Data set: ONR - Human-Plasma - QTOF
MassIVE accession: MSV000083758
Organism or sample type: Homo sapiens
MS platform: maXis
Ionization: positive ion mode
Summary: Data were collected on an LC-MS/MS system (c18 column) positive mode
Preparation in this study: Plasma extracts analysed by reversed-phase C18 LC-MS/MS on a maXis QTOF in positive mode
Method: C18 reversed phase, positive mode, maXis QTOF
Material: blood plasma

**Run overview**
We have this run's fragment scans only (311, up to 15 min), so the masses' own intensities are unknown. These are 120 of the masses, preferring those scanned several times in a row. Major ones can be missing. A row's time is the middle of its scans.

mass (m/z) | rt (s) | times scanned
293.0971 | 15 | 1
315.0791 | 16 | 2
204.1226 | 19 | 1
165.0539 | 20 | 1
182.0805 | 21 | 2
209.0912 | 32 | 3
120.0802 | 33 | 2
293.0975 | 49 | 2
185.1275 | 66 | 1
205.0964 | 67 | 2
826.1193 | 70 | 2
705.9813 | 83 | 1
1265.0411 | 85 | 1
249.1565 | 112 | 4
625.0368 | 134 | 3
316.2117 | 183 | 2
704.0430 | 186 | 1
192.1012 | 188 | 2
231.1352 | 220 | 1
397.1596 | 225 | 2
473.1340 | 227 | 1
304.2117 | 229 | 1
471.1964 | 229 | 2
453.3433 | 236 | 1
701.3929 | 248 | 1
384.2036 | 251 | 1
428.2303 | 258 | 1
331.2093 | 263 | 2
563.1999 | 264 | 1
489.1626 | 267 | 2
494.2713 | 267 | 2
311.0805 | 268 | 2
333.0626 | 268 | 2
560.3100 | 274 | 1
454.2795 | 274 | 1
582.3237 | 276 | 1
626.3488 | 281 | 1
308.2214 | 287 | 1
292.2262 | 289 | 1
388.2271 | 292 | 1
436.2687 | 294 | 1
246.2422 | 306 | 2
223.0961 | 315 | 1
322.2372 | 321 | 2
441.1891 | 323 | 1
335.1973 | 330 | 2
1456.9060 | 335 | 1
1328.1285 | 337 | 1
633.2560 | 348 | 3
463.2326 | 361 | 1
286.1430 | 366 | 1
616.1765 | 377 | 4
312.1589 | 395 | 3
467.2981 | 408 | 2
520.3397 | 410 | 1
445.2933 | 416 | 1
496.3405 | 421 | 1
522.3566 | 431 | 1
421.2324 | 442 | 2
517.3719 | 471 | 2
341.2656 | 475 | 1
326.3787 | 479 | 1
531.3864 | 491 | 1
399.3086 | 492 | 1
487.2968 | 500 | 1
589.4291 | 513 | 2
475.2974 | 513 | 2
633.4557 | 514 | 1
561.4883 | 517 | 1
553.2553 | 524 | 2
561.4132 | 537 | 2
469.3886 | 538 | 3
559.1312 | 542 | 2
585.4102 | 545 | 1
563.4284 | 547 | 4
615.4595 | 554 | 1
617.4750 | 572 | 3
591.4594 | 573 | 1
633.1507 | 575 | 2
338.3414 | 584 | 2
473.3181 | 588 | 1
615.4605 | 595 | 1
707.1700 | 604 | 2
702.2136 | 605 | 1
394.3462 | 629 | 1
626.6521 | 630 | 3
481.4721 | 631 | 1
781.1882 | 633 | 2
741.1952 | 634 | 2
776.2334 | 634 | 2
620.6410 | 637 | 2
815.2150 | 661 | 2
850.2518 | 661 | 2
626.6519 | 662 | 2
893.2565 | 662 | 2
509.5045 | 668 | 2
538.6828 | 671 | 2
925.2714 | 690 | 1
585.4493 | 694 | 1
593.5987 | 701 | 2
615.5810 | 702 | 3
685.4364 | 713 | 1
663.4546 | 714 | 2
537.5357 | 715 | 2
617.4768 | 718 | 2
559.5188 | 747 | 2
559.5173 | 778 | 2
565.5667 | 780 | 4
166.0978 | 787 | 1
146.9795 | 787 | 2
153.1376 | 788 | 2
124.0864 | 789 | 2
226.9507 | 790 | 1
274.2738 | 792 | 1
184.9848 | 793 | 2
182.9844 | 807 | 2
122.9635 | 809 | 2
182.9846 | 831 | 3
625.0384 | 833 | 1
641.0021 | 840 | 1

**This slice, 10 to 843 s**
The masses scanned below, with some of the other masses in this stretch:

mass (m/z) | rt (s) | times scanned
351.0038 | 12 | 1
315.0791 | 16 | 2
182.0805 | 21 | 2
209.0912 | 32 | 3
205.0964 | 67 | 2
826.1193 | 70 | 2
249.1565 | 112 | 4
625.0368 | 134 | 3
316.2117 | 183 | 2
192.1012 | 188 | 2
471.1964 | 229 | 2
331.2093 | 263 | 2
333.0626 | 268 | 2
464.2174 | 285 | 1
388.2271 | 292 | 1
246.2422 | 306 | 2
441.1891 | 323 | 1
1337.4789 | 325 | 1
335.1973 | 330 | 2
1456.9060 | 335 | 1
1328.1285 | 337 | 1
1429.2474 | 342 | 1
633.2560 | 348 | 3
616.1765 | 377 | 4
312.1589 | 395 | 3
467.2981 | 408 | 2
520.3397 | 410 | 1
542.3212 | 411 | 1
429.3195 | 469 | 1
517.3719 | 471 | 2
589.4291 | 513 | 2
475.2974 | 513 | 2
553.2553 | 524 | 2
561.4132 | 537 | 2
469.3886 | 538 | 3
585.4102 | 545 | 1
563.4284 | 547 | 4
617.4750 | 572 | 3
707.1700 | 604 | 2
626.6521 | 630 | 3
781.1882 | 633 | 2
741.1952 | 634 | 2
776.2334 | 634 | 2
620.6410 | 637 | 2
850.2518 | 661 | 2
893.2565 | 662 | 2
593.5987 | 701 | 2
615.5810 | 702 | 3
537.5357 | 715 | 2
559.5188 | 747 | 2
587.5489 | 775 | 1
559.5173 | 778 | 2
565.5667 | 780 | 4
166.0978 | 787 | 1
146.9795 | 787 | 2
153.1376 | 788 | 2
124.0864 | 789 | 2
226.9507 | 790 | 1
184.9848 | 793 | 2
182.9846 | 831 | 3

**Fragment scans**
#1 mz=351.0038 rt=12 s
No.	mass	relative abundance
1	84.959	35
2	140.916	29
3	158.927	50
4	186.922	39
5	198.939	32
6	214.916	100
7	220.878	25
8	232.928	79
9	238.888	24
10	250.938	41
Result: Likely inorganic or metal-containing ion. (p = 0.80)

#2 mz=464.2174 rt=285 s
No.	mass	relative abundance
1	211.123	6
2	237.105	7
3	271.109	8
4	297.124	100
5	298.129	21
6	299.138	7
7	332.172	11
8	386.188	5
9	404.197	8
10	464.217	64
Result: C26H30N3O5+; most likely C26H29N3O5 as [M+H]+. No structure assigned. (p = 0.80). Likely class: Tetrapyrroles and derivatives.
Peaks: m/z 211.123 C14H15N2+ | m/z 299.138 C17H19N2O3+ | m/z 332.172 C21H22N3O+ | m/z 404.197 C24H26N3O3+ (C2H4O2 lost) | m/z 464.217 C26H30N3O5+ (precursor)

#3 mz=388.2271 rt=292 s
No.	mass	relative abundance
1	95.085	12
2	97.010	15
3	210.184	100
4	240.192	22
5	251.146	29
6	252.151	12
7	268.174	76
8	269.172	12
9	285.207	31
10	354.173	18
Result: Ranked ion formulas (unconfirmed): C18H34N3O4S+ 0.21. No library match.

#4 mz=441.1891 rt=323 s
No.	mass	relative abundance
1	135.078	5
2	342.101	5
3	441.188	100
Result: Ion formula C23H30NaO7+; adduct and structure open. Another ion of the same compound would help confirm this.

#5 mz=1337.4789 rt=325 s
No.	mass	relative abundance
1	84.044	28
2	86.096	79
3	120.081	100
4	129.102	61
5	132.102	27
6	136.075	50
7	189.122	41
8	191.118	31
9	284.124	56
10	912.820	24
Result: Fragments with one fitting formula: 120.081 C8H10N+, 86.096 C5H12N+, 84.044 C4H6NO+. Commonly read as 120.081 (phenylalanine immonium), 86.096 (leucine or isoleucine immonium), 84.044 (glutamate or glutamine fragment), though other structures fit. Formula: undetermined. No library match.

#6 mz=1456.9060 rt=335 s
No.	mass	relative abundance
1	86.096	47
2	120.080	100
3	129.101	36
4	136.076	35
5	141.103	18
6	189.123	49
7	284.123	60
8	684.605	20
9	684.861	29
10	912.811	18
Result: Fragments with one fitting formula: 86.096 C5H12N+. Commonly read as 86.096 (leucine or isoleucine immonium), though other structures fit. Formula: undetermined. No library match.

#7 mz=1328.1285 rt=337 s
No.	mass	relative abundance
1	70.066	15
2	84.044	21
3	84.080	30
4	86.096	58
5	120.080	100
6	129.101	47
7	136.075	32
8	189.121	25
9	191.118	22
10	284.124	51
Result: Fragments with one fitting formula: 86.096 C5H12N+, 84.080 C5H10N+, 84.044 C4H6NO+, 70.066 C4H8N+. Commonly read as 86.096 (leucine or isoleucine immonium), 84.080 (lysine or pipecolate immonium), 84.044 (glutamate or glutamine fragment), though other structures fit. Formula: undetermined. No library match.

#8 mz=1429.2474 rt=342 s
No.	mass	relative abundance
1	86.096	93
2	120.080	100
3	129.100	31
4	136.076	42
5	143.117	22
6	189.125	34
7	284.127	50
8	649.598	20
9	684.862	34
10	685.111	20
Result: Fragments with one fitting formula: 86.096 C5H12N+. Commonly read as 86.096 (leucine or isoleucine immonium), though other structures fit. Formula: undetermined. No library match.

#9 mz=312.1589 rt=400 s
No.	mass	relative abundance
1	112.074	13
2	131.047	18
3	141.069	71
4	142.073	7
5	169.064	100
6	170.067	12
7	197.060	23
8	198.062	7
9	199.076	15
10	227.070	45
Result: [M+H]+ of C19H21NO3, probably Piperettine, O=C(C=CC=CC=Cc1ccc2c(c1)OCO2)N1CCCCC1. (p = 0.71). Likely class: Benzodioxoles.
Ranked candidates for C19H21NO3 [M+H]+: Piperettine, O=C(C=CC=CC=Cc1ccc2c(c1)OCO2)N1CCCCC1 (0.71) | something else (0.29)
Peaks: m/z 112.074 C6H10NO+ from *C(=O)N1CCCCC1 | m/z 141.069 C11H9+ | m/z 169.064 C12H9O+ | m/z 197.060 C13H9O2+ | m/z 199.076 C13H11O2+ from *C=CC=CC=Cc1ccc2c(c1)OCO2 | m/z 227.070 C14H11O3+ from *C(=O)C=CC=CC=Cc1ccc2c(c1)OCO2

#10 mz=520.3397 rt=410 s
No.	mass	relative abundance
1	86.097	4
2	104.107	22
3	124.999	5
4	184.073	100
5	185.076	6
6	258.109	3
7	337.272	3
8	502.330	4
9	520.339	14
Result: [M+H]+ of LPC 18:2, C26H50NO7P (rule-based lipid annotation).
Peaks: m/z 86.097 C5H12N+ | m/z 104.107 C5H14NO+ | m/z 124.999 C2H6O4P+ | m/z 184.073 C5H15NO4P+ | m/z 520.339 C26H51NO7P+ (precursor)

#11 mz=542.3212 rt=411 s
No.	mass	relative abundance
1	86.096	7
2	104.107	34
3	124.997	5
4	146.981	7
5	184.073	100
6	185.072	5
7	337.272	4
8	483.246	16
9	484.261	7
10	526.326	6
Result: Comes out with scan 10, and together they fit one molecule, C26H50NO7P, as [M+H]+ there and [M+Na]+ here. From this scan alone: Likely the lipid LPC 20:5 (C28H48NO7P, [M+H]+). (p = 0.81).
Peaks: m/z 86.096 C5H12N+ | m/z 104.107 C5H14NO+ | m/z 184.073 C5H15NO4P+ | m/z 337.272 C21H37O3+ | m/z 483.246 C25H40O7P+ (C3H9N lost)

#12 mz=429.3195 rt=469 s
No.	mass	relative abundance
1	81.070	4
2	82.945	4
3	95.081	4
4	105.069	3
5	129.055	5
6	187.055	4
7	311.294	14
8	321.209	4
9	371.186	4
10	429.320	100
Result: Ion formula probably C24H45O6+.

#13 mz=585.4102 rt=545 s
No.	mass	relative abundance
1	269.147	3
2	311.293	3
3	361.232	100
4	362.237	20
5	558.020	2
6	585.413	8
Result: Ranked ion formulas (unconfirmed): C31H57N2O8+ 0.12. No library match.

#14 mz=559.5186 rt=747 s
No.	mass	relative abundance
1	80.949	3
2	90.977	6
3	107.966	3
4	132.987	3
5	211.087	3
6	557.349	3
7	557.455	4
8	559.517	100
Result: Likely inorganic or metal-containing ion. This scan alone may not settle the call. (p = 0.76)

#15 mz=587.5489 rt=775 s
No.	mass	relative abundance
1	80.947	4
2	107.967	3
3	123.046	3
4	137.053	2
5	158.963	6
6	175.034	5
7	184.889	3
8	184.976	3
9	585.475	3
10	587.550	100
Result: Likely inorganic or metal-containing ion. This scan alone may not settle the call. (p = 0.78)

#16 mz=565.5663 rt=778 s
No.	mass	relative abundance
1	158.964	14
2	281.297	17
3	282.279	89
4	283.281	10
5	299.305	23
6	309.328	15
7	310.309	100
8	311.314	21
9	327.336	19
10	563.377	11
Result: [M+H]+ of C36H72N2O2; probably N-[2-(hexadecanoylamino)ethyl]octadecanamide, CCCCCCCCCCCCCCCCCC(=O)NCCNC(=O)CCCCCCCCCCCCCCC or a near isomer. (p = 0.72).
Peaks: m/z 282.279 C18H36NO+ | m/z 299.305 C18H39N2O+ | m/z 309.328 C20H41N2+ | m/z 310.309 C20H40NO+ | m/z 327.336 C20H43N2O+

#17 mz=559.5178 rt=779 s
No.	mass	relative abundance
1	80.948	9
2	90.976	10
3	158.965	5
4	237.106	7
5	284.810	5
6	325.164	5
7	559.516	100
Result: Likely inorganic or metal-containing ion. (p = 0.80)

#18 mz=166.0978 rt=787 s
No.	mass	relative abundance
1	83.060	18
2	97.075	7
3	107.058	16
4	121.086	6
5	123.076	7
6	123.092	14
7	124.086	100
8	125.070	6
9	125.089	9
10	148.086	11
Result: C8H12N3O+; most likely C8H11N3O as [M+H]+. No structure assigned. (p = 0.86).
Peaks: m/z 83.060 C4H7N2+ (C4H5NO lost) | m/z 97.075 C5H9N2+ (C3H3NO lost) | m/z 123.092 C7H11N2+ (HNCO lost) | m/z 124.086 C6H10N3+ (C2H2O lost) | m/z 125.070 C6H9N2O+ (C2H3N lost) | m/z 148.086 C8H10N3+ (H2O lost)

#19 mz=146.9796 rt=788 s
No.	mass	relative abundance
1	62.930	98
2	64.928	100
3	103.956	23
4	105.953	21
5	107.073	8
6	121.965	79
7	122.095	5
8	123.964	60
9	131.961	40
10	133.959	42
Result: Likely inorganic or metal-containing ion. (p = 0.80)

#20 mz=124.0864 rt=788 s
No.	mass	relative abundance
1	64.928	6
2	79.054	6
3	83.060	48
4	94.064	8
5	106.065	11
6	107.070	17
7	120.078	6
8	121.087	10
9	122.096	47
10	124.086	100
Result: Ion formula probably C6H10N3+.

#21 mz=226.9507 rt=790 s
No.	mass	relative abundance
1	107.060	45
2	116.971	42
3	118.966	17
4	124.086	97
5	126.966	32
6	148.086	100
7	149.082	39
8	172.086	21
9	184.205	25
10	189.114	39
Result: Likely salt cluster ion. This scan alone may not settle the call. (p = 0.78)

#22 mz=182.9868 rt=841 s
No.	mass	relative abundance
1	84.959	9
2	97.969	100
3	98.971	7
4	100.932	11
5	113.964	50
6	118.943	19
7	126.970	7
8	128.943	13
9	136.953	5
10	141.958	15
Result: Likely inorganic or metal-containing ion. (p = 0.80)

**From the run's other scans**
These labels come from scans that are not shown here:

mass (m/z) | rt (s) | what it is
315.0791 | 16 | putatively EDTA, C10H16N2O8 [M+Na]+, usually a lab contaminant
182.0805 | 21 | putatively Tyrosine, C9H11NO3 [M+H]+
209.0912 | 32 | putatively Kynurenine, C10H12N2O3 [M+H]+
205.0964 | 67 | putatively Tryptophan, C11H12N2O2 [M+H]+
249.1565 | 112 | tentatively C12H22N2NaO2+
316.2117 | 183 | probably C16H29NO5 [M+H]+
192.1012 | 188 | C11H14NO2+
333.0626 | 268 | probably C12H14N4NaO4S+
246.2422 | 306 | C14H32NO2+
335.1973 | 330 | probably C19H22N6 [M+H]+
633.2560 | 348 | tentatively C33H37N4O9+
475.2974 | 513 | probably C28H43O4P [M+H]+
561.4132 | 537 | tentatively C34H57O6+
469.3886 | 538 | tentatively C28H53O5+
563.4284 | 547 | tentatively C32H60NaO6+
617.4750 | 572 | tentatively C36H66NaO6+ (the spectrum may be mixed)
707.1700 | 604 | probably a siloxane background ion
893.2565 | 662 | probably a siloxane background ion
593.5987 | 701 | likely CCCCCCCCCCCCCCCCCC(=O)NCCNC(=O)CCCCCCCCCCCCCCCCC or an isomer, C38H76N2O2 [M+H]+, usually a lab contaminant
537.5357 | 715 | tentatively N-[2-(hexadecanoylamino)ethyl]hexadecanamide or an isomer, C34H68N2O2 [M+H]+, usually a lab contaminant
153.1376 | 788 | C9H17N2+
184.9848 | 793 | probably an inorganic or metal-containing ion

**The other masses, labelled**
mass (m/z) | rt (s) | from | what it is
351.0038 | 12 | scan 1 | probably an inorganic or metal-containing ion
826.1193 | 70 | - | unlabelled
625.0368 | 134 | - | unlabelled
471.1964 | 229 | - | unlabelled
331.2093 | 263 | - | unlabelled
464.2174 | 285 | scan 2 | probably C26H29N3O5 [M+H]+
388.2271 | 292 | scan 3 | unlabelled
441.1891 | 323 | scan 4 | probably C23H30NaO7+
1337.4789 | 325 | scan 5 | unlabelled
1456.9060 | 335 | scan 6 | unlabelled
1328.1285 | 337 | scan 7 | unlabelled
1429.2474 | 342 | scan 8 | unlabelled
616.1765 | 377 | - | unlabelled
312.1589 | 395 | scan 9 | likely Piperettine, C19H21NO3 [M+H]+
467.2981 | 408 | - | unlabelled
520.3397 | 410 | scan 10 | LPC 18:2, C26H50NO7P [M+H]+
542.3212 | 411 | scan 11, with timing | likely LPC 20:5, C28H48NO7P [M+H]+, though it may just be [M+Na]+ of the molecule that gives 520.3397 (LPC 18:2)
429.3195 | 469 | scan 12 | tentatively C24H45O6+
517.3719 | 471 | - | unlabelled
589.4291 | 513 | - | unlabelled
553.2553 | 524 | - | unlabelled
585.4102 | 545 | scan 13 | unlabelled
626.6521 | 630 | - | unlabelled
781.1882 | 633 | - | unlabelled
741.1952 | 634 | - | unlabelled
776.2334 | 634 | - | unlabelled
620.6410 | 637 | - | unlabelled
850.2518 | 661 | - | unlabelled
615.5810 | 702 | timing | probably [M+Na]+ of the molecule that gives 593.5987 (C38H76N2O2), usually a lab contaminant
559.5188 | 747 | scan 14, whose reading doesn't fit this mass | unlabelled
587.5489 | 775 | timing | probably [M+Na]+ of the molecule that gives 565.5667 (likely N-[2-(hexadecanoylamino)ethyl]octadecanamide or an isomer), usually a lab contaminant
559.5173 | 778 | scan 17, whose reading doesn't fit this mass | unlabelled
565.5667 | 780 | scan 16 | likely N-[2-(hexadecanoylamino)ethyl]octadecanamide or an isomer, C36H72N2O2 [M+H]+, usually a lab contaminant
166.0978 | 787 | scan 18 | probably C8H11N3O [M+H]+
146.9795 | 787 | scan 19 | probably an inorganic or metal-containing ion
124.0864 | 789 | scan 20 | tentatively C6H10N3+
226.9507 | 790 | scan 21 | probably a salt cluster ion
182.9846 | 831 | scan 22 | probably an inorganic or metal-containing ion

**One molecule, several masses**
- At 701 s, 2 masses probably come from one molecule, likely CCCCCCCCCCCCCCCCCC(=O)NCCNC(=O)CCCCCCCCCCCCCCCCC or an isomer (C38H76N2O2), usually a lab contaminant: 593.5987 [M+H]+ and 615.5810 [M+Na]+.
- At 780 s, 2 masses probably come from one molecule, likely N-[2-(hexadecanoylamino)ethyl]octadecanamide or an isomer (C36H72N2O2), usually a lab contaminant: 565.5667 [M+H]+ and 587.5489 [M+Na]+.